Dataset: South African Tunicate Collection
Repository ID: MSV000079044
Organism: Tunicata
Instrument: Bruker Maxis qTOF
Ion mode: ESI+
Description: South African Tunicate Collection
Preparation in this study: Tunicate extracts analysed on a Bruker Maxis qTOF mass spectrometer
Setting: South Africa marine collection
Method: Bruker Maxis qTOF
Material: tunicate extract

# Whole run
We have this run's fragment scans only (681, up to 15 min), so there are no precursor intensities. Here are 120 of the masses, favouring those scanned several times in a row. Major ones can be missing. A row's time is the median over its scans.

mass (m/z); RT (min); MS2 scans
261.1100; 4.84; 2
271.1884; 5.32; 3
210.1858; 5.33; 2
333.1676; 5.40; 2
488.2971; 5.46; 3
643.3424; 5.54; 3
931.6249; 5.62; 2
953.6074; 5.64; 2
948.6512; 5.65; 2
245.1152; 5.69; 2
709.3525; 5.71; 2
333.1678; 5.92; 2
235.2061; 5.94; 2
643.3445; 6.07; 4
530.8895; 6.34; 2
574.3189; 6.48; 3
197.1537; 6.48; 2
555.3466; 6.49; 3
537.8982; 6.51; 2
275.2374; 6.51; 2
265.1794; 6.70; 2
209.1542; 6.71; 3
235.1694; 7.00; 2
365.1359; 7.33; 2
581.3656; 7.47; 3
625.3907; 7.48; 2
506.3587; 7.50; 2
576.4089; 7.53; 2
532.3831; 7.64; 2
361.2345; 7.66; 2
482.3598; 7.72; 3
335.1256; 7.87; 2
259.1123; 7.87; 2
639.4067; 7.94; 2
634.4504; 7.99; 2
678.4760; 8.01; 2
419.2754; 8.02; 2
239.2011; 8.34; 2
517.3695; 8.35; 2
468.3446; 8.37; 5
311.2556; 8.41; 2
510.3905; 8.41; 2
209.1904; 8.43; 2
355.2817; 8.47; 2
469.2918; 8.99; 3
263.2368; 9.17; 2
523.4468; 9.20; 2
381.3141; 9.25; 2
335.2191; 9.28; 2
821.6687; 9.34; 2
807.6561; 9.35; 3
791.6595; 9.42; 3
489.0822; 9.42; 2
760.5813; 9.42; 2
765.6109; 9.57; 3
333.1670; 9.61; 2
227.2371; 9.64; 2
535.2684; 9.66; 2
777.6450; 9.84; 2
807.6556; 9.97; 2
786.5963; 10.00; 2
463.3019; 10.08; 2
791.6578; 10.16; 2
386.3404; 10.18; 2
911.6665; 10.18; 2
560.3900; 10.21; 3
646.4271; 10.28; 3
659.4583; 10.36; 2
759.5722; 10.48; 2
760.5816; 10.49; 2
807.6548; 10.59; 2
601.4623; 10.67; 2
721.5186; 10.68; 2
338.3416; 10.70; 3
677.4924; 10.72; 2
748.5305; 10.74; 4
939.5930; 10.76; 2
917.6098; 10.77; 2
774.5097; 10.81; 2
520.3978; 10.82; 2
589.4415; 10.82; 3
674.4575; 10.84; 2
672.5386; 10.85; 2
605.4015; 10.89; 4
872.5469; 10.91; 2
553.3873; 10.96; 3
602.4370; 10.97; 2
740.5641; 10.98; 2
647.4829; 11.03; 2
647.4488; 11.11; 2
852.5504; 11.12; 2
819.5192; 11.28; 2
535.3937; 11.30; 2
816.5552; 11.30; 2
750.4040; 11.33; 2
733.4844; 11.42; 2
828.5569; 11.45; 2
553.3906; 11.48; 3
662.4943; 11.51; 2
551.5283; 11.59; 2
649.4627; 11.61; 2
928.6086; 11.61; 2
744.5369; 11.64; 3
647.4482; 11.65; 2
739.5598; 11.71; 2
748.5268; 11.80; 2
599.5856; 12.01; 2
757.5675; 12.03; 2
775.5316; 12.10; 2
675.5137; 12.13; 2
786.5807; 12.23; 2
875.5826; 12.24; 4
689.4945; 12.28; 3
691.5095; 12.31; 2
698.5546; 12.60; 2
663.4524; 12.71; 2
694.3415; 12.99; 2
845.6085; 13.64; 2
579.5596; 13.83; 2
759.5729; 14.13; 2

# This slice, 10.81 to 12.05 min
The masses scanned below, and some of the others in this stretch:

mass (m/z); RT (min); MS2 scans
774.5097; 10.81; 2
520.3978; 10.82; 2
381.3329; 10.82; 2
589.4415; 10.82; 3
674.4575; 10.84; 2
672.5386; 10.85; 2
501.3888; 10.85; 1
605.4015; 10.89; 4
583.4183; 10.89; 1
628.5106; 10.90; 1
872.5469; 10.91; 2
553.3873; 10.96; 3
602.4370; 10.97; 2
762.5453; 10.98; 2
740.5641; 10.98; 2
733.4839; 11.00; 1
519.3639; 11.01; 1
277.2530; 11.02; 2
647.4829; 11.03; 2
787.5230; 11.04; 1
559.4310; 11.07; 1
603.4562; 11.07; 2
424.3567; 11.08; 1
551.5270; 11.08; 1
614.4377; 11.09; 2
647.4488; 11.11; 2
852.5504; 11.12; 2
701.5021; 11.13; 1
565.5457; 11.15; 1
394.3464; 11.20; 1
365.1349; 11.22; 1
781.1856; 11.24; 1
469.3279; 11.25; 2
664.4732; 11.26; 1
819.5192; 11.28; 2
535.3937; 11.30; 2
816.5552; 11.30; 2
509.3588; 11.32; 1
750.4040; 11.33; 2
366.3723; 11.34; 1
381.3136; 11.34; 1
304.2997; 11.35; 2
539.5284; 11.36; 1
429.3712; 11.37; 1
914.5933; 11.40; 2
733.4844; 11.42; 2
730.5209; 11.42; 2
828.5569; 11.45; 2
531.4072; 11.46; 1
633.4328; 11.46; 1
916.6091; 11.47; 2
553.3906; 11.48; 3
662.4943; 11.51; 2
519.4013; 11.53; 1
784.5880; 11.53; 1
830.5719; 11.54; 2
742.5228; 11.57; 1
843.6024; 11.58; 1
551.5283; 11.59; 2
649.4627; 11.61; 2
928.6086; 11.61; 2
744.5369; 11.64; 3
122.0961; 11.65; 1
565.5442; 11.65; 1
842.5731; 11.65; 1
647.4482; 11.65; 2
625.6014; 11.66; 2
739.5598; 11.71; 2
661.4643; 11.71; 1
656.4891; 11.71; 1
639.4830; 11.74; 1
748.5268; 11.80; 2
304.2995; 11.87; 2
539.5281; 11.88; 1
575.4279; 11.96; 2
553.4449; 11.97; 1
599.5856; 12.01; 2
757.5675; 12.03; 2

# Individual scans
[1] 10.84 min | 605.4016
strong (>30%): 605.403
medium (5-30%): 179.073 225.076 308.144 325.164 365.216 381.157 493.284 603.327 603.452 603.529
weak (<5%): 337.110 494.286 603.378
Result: Ion formula probably C33H58NaO8+. This scan alone may not settle the call.

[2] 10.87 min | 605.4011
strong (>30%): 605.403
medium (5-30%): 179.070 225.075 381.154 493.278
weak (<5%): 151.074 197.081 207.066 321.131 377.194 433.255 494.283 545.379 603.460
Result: C33H58NaO8+; most likely C33H58O8 as [M+Na]+. No structure assigned. Confidence 0.76.
Peak formulas, by exact mass: 605.403: precursor | 545.379: C31H54NaO6+ (loss of C2H4O2) | 493.278: C25H42NaO8+ (loss of C8H16) | 433.255: C23H38NaO6+ (loss of C10H20O2) | 381.154: C17H26NaO8+ | 377.194: C19H30NaO6+ | 207.066: C11H11O4+ | 197.081: C10H13O4+ | 179.070: C10H11O3+ | 151.074: C7H12NaO2+

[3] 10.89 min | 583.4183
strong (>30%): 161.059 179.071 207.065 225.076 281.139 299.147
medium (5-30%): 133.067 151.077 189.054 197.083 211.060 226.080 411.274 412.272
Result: Elutes with scan 2, and the two masses fit one molecule, C33H58O8, as [M+Na]+ there and [M+H]+ here. So this ion is probably C33H59O8+.
Peak formulas, by exact mass: 411.274: C23H39O6+ (loss of C10H20O2) | 299.147: C15H23O6+ | 281.139: C15H21O5+ | 225.076: C11H13O5+ | 211.060: C10H11O5+ | 207.065: C11H11O4+ | 189.054: C11H9O3+ | 179.071: C10H11O3+ | 161.059: C10H9O2+

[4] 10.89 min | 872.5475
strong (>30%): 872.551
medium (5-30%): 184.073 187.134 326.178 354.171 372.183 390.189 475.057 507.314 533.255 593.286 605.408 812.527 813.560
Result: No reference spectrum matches. Formula: undetermined. Losses from the precursor: C2H4O2 to 812.527.

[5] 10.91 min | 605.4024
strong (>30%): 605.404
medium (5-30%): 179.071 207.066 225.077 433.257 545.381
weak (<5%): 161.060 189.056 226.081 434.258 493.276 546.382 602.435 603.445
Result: Ion formula probably C33H58NaO8+. Confidence 0.67.
Peak formulas, by exact mass: 605.404: precursor | 545.381: C31H54NaO6+ (loss of C2H4O2) | 493.276: C25H42NaO8+ (loss of C8H16) | 433.257: C23H38NaO6+ (loss of C10H20O2) | 225.077: C11H13O5+ | 207.066: C11H11O4+ | 189.056: C11H9O3+ | 179.071: C10H11O3+ | 161.060: C10H9O2+

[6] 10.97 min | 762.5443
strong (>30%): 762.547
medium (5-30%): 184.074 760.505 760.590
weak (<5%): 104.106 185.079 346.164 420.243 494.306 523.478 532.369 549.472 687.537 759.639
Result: Lipid: PC O-36:7 (C44H76NO7P, [M+H]+).
Peak formulas, by exact mass: 762.547: precursor | 494.306: C27H45NO5P+ | 184.074: C5H15NO4P+ | 104.106: C5H14NO+

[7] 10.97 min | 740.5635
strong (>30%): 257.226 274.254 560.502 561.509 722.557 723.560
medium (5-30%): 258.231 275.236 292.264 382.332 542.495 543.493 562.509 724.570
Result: C42H78NO9+; most likely C42H77NO9 as [M+H]+. No structure assigned. Confidence 0.96.
Peak formulas, by exact mass: 722.557: C42H76NO8+ (loss of H2O) | 561.509: C33H69O6+ (loss of C9H9NO3) | 543.493: C40H63+ | 542.495: C36H64NO2+ (loss of C6H14O7) | 382.332: C23H44NO3+ | 292.264: C19H34NO+ | 275.236: C19H31O+ | 274.254: C19H32N+ | 257.226: C19H29+

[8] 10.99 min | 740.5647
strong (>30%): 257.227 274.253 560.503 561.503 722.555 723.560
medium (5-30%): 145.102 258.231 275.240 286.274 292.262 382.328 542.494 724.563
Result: C42H78NO9+; most likely C42H77NO9 as [M+H]+. No structure assigned. Confidence 0.98.
Peak formulas, by exact mass: 722.555: C42H76NO8+ (loss of H2O) | 561.503: C40H65O+ | 560.503: C36H66NO3+ (loss of C6H12O6) | 542.494: C36H64NO2+ (loss of C6H14O7) | 292.262: C19H34NO+ | 286.274: C17H36NO2+ | 274.253: C19H32N+ | 257.227: C19H29+ | 145.102: C11H13+

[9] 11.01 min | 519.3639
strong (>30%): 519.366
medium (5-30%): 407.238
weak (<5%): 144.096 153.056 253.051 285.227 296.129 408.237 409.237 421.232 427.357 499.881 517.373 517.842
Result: Ion formula probably C29H52NaO6+. Another ion of the same compound would help confirm this.

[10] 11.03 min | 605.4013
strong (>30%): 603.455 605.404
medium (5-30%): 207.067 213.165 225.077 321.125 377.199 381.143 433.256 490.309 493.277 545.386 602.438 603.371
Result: Ion formula probably C33H58NaO8+. This scan alone may not settle the call.

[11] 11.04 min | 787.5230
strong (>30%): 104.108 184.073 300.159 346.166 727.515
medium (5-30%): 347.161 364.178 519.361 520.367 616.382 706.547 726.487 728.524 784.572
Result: A weak lead: PS 35:4, C41H72NO10P, [M+NH4]+. Confidence 0.58.
Peak formulas, by exact mass: 728.524: C40H75NO8P+ (loss of CHNO2) | 520.367: C30H50NO6+ | 364.178: C19H26NO6+ | 346.166: C19H24NO5+ | 184.073: C5H15NO4P+ | 104.108: C5H14NO+

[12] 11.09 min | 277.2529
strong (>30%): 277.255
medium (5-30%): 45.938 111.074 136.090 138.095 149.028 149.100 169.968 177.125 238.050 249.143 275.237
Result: Ion formula probably C19H33O+.

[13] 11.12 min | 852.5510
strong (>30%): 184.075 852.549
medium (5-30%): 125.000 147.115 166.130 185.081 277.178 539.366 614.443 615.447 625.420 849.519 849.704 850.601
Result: Ion formula probably C48H80NNaO8P+. Confidence 0.79.

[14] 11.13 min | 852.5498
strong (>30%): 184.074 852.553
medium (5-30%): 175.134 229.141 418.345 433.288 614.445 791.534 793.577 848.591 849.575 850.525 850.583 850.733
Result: Ion formula probably C48H80NNaO8P+. This scan alone may not settle the call. Confidence 0.77.
Peak formulas, by exact mass: 852.553: precursor | 791.534: C47H77NaO6P+ (loss of CH3NO2) | 229.141: C10H22NaO4+ | 175.134: C9H19O3+

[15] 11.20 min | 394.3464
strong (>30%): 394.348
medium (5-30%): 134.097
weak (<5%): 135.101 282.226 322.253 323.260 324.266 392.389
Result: Likely DODPA, CC(C)(C)CC(C)(C)c1ccc(Nc2ccc(C(C)(C)CC(C)(C)C)cc2)cc1 (C28H43N, [M+H]+). Confidence 0.71. Likely class: Benzene and substituted derivatives.
Peak formulas, by exact mass: 394.348: precursor | 322.253: C23H32N+ (*C(C)(C)c1ccc(Nc2ccc(C(C)(C)CC(C)(C)C)cc2)cc1) | 134.097: C9H12N+
Structure candidates for C28H43N [M+H]+, most likely first: DODPA, CC(C)(C)CC(C)(C)c1ccc(Nc2ccc(C(C)(C)CC(C)(C)C)cc2)cc1 0.71 | CCCCCC(C)(C)c1ccc(Nc2ccc(C(C)(C)CCCCC)cc2)cc1 0.12 | CCC(C)(C)C(C)(C)c1ccc(Nc2ccc(C(C)(C)C(C)(C)CC)cc2)cc1 0.04 | other 0.13

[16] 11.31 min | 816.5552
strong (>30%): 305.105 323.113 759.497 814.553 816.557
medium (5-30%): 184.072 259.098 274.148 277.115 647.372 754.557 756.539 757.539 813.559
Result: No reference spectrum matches. Formula: undetermined. Losses from the precursor: C2H4O2 to 756.539.

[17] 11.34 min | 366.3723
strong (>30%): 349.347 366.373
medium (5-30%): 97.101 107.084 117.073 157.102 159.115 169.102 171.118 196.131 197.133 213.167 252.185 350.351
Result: A weak lead: FA 24:1 amide, C24H47NO, [M+H]+.

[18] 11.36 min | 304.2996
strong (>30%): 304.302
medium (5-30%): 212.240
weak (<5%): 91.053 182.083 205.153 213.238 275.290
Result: Composition C21H38N+; not identified further. This scan alone may not settle the call.

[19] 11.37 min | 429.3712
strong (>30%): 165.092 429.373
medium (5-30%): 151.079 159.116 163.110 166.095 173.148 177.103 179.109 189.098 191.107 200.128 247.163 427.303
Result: Ion formula probably C29H49O2+.

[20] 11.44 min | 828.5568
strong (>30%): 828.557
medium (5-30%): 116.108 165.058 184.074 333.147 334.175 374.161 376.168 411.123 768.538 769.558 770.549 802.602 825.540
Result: [M+H]+ of PC 40:9, C48H78NO8P (rule-based lipid annotation). Only the total of carbons and double bonds is known.
Peak formulas, by exact mass: 828.557: precursor | 770.549: C46H77NO6P+ (loss of C2H2O2) | 184.074: C5H15NO4P+ | 116.108: C6H14NO+

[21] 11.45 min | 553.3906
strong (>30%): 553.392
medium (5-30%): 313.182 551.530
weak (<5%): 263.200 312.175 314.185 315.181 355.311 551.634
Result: Ion formula probably C30H58NaO5S+. Confidence 0.67.
Structure candidates for C30H58O5S [M+Na]+, most likely first: Didodecyl 3,3'-sulphinylbispropionate, CCCCCCCCCCCCOC(=O)CC[S+]([O-])CCC(=O)OCCCCCCCCCCCC 0.35 | other 0.65

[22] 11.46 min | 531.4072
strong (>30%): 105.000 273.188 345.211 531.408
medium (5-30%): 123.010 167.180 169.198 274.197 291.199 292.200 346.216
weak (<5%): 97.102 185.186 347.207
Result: C30H58O5S, [M+H]+: CCCCCCCCCCCCOC(=O)CCSCCC(=O)OCCCCCCC(O)CCCCC or an isomer (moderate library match). Chain, branch and double-bond positions are not determined.
Peak formulas, by exact mass: 531.408: precursor | 345.211: C18H33O4S+ (loss of C12H26O) | 291.199: C15H31O3S+ | 273.188: C15H29O2S+ | 167.180: C12H23+ | 105.000: C3H5O2S+ | 97.102: C7H13+

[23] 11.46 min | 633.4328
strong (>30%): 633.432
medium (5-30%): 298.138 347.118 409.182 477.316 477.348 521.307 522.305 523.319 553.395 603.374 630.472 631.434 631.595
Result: Ion formula probably C35H62NaO8+. This scan alone may not settle the call.

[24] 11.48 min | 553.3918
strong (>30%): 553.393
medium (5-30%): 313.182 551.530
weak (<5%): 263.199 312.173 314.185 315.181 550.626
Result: Elutes with scan 22, and the two masses fit one molecule, C30H58O5S, as [M+H]+ there and [M+Na]+ here. So this ion is probably C30H58NaO5S+.
Peak formulas, by exact mass: 553.393: precursor | 263.199: C15H28NaO2+
Structure candidates for C30H58O5S [M+Na]+, most likely first: Didodecyl 3,3'-sulphinylbispropionate, CCCCCCCCCCCCOC(=O)CC[S+]([O-])CCC(=O)OCCCCCCCCCCCC 0.35 | other 0.65

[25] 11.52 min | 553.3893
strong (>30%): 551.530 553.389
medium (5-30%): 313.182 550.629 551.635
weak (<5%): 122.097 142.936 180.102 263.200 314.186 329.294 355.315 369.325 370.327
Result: Elutes with scan 22, and the two masses fit one molecule, C30H58O5S, as [M+H]+ there and [M+Na]+ here. That would make the ion C30H58NaO5S+.

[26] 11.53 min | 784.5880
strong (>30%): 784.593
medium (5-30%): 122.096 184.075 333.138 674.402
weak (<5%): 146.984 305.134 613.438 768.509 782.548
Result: C44H83NO8P+; most likely C44H82NO8P as [M+H]+. No structure assigned. Confidence 0.76.
Peak formulas, by exact mass: 784.593: precursor | 146.984: C4H4O4P+ | 122.096: C8H12N+

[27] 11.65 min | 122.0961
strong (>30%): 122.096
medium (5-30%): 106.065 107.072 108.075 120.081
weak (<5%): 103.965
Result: [M+H]+ of C8H11N; a weak lead is N,N-Dimethylaniline, CN(C)c1ccccc1 or something close to it. Confidence 0.59. Likely class: Pyridines and derivatives.
Peak formulas, by exact mass: 122.096: precursor | 106.065: C7H8N+ (loss of CH4)
Structure candidates for C8H11N [M+H]+, most likely first: N,N-Dimethylaniline, CN(C)c1ccccc1 0.39 | 2,4,6-Trimethylpyridine, Cc1cc(C)nc(C)c1 0.05 | other 0.56

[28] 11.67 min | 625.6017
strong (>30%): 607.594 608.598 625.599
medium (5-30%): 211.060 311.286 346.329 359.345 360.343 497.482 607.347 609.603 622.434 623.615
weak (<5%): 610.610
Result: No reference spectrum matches. Formula candidates: C42H77N2O+, score 0.62. The first would be C42H76N2O as [M+H]+. Assuming C42H77N2O+: peaks explained: 607.594 C42H75N2+, 497.482 C34H61N2+, 359.345 C24H43N2+. Losses from the precursor: H2O to 607.594.

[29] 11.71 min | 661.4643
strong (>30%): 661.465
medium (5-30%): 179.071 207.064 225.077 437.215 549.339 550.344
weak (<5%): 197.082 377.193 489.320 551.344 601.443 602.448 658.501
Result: Ion formula probably C37H66NaO8+. Confidence 0.57.
Peak formulas, by exact mass: 661.465: precursor | 601.443: C35H62NaO6+ (loss of C2H4O2) | 549.339: C29H50NaO8+ (loss of C8H16) | 489.320: C27H46NaO6+ (loss of C10H20O2) | 437.215: C21H34NaO8+ | 377.193: C19H30NaO6+ | 225.077: C11H13O5+ | 197.082: C10H13O4+ | 179.071: C10H11O3+

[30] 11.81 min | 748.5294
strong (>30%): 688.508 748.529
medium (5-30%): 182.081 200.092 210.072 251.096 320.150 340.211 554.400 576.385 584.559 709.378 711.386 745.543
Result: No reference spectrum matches. Formula: undetermined. Losses from the precursor: C2H4O2 to 688.508.

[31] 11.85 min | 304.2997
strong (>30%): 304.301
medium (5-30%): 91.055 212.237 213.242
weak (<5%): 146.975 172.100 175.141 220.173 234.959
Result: Composition C21H38N+; not identified further. This scan alone may not settle the call. Confidence 0.97.
Peak formulas, by exact mass: 304.301: precursor | 212.237: C14H30N+ (loss of C7H8) | 91.055: C7H7+

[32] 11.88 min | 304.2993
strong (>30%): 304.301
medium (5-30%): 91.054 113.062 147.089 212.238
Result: Composition C21H38N+; not identified further. Confidence 1.00. Likely class: Benzene and substituted derivatives.
Peak formulas, by exact mass: 304.301: precursor | 212.238: C14H30N+ (loss of C7H8) | 91.054: C7H7+

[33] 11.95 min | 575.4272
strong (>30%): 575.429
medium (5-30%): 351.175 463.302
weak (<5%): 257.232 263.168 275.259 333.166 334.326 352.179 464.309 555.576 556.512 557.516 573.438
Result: Ion formula probably C33H60NaO6+. Confidence 0.58.
Peak formulas, by exact mass: 575.429: precursor | 463.302: C25H44NaO6+ (loss of C8H16) | 333.166: C17H26NaO5+ | 275.259: C16H35O3+

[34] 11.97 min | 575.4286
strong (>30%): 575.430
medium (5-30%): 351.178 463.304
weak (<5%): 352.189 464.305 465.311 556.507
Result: C33H60NaO6+; most likely C33H60O6 as [M+Na]+. No structure assigned. This scan alone may not settle the call. Confidence 0.72.
Peak formulas, by exact mass: 575.430: precursor | 463.304: C25H44NaO6+ (loss of C8H16) | 351.178: C17H28NaO6+
Structure candidates for C33H60O6 [M+Na]+, most likely first: tris(2-ethylhexyl) cyclohexane-1,2,4-tricarboxylate, CCCCC(CC)COC(=O)C1CCC(C(=O)OCC(CC)CCCC)C(C(=O)OCC(CC)CCCC)C1 0.22 | tris(2-ethylhexyl) cyclohexane-1,3,5-tricarboxylate, CCCCC(CC)COC(=O)C1CC(C(=O)OCC(CC)CCCC)CC(C(=O)OCC(CC)CCCC)C1 0.07 | tris(2-ethylhexyl) cyclohexane-1,2,3-tricarboxylate, CCCCC(CC)COC(=O)C1CCCC(C(=O)OCC(CC)CCCC)C1C(=O)OCC(CC)CCCC 0.03 | other 0.68

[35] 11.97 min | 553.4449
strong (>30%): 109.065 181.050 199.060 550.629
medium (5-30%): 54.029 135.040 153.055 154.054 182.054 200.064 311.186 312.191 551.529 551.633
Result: Appears at about the same time as scan 34, and the two masses fit one molecule, C33H60O6, as [M+Na]+ there and [M+H]+ here. That would make the ion C33H61O6+.
Peak formulas, by exact mass: 311.186: C17H27O5+ | 199.060: C9H11O5+ | 181.050: C9H9O4+ | 153.055: C8H9O3+ | 109.065: C7H9O+

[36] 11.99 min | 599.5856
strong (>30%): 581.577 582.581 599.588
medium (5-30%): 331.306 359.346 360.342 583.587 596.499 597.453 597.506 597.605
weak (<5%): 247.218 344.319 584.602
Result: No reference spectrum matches. Formula candidates: C40H75N2O+, score 0.65. The first would be C40H74N2O as [M+H]+. Assuming C40H75N2O+: assigned product ions: 581.577 C40H73N2+, 247.218 C16H27N2+. Losses from the precursor: H2O to 581.577.

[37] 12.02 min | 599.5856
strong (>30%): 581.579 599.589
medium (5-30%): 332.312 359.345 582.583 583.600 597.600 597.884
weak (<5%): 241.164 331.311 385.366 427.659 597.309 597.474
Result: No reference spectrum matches. Formula candidates: C40H75N2O+, score 0.70. The first would be C40H74N2O as [M+H]+. Assuming C40H75N2O+: assigned ions: 581.579 C40H73N2+, 359.345 C24H43N2+, 331.311 C22H39N2+. Losses from the precursor: H2O to 581.579.

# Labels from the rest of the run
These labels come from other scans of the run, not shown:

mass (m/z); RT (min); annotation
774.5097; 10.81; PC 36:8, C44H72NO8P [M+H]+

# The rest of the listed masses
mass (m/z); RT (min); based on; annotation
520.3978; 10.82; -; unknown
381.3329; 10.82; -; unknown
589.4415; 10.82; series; probably a PEG-type polymer or detergent, in a series with steps of C2H4O
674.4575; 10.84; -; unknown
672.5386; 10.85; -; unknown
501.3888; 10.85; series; probably a PEG-type polymer or detergent, in a series with steps of C2H4O
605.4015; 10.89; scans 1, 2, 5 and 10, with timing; probably [M+Na]+ of the molecule that gives 583.4183 (C33H58O8)
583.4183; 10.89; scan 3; probably C33H58O8 [M+H]+
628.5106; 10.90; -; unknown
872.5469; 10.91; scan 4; unknown
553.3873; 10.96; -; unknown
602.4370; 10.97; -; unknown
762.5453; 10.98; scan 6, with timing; PC O-36:7, C44H76NO7P [M+H]+, though it may just be [M+Na]+ of the molecule that gives 740.5641 (C42H77NO9)
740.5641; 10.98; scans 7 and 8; probably C42H77NO9 [M+H]+
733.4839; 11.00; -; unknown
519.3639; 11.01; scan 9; tentatively C29H52NaO6+
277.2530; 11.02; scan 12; tentatively C19H33O+
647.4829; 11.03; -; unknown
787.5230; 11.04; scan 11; tentatively PS 35:4, C41H72NO10P [M+NH4]+
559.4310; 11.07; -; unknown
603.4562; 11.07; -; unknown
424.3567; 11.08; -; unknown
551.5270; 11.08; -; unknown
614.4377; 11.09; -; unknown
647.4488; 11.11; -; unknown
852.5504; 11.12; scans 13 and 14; tentatively C48H80NNaO8P+
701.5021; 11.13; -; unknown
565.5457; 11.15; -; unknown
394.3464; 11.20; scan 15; likely DODPA, C28H43N [M+H]+, usually a lab contaminant
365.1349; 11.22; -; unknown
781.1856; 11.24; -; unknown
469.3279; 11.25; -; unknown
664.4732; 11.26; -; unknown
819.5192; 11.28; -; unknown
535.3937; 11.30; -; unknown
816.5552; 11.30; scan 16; unknown
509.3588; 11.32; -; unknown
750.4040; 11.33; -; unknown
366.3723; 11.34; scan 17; tentatively FA 24:1 amide, C24H47NO [M+H]+, usually a lab contaminant
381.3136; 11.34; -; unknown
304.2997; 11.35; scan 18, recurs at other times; probably C21H38N+ (perhaps background, or a peak's tail)
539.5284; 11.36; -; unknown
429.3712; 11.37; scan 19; tentatively C29H49O2+
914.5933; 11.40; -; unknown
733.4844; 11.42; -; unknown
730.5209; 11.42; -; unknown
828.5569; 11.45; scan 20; PC 40:9, C48H78NO8P [M+H]+
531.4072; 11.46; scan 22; tentatively CCCCCCCCCCCCOC(=O)CCSCCC(=O)OCCCCCCC(O)CCCCC or an isomer, C30H58O5S [M+H]+, usually a lab contaminant
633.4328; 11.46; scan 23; tentatively C35H62NaO8+
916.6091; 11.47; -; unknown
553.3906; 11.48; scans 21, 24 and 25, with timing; probably [M+Na]+ of the molecule that gives 531.4072 (tentatively CCCCCCCCCCCCOC(=O)CCSCCC(=O)OCCCCCCC(O)CCCCC or an isomer), usually a lab contaminant
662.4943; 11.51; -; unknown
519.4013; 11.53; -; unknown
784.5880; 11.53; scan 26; probably C44H82NO8P [M+H]+
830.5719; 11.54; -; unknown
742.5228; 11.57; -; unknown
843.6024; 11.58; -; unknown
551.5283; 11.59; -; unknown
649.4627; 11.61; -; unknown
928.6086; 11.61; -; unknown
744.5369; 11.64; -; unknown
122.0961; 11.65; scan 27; tentatively N,N-Dimethylaniline or an isomer, C8H11N [M+H]+, usually a lab contaminant
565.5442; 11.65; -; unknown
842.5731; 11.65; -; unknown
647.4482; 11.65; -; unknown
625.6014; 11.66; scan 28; unknown
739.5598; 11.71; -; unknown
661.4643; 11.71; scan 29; tentatively C37H66NaO8+
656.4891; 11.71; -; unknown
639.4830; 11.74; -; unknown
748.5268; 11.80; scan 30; unknown
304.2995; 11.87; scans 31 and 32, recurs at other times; probably C21H38N+ (perhaps background, or a peak's tail)
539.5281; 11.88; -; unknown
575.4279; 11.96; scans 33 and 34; probably C33H60O6 [M+Na]+
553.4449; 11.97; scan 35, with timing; probably [M+H]+ of the molecule that gives 575.4279 (C33H60O6)
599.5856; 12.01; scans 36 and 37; unknown
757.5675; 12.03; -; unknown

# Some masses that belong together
- At 10.89 min, 2 masses probably come from one molecule, C33H58O8: 583.4183 [M+H]+ and 605.4015 [M+Na]+.
- At 11.46 min, 2 masses probably come from one molecule, tentatively CCCCCCCCCCCCOC(=O)CCSCCC(=O)OCCCCCCC(O)CCCCC or an isomer (C30H58O5S), usually a lab contaminant: 531.4072 [M+H]+ and 553.3906 [M+Na]+.
- At 11.96 min, 2 masses probably come from one molecule, C33H60O6: 575.4279 [M+Na]+ and 553.4449 [M+H]+.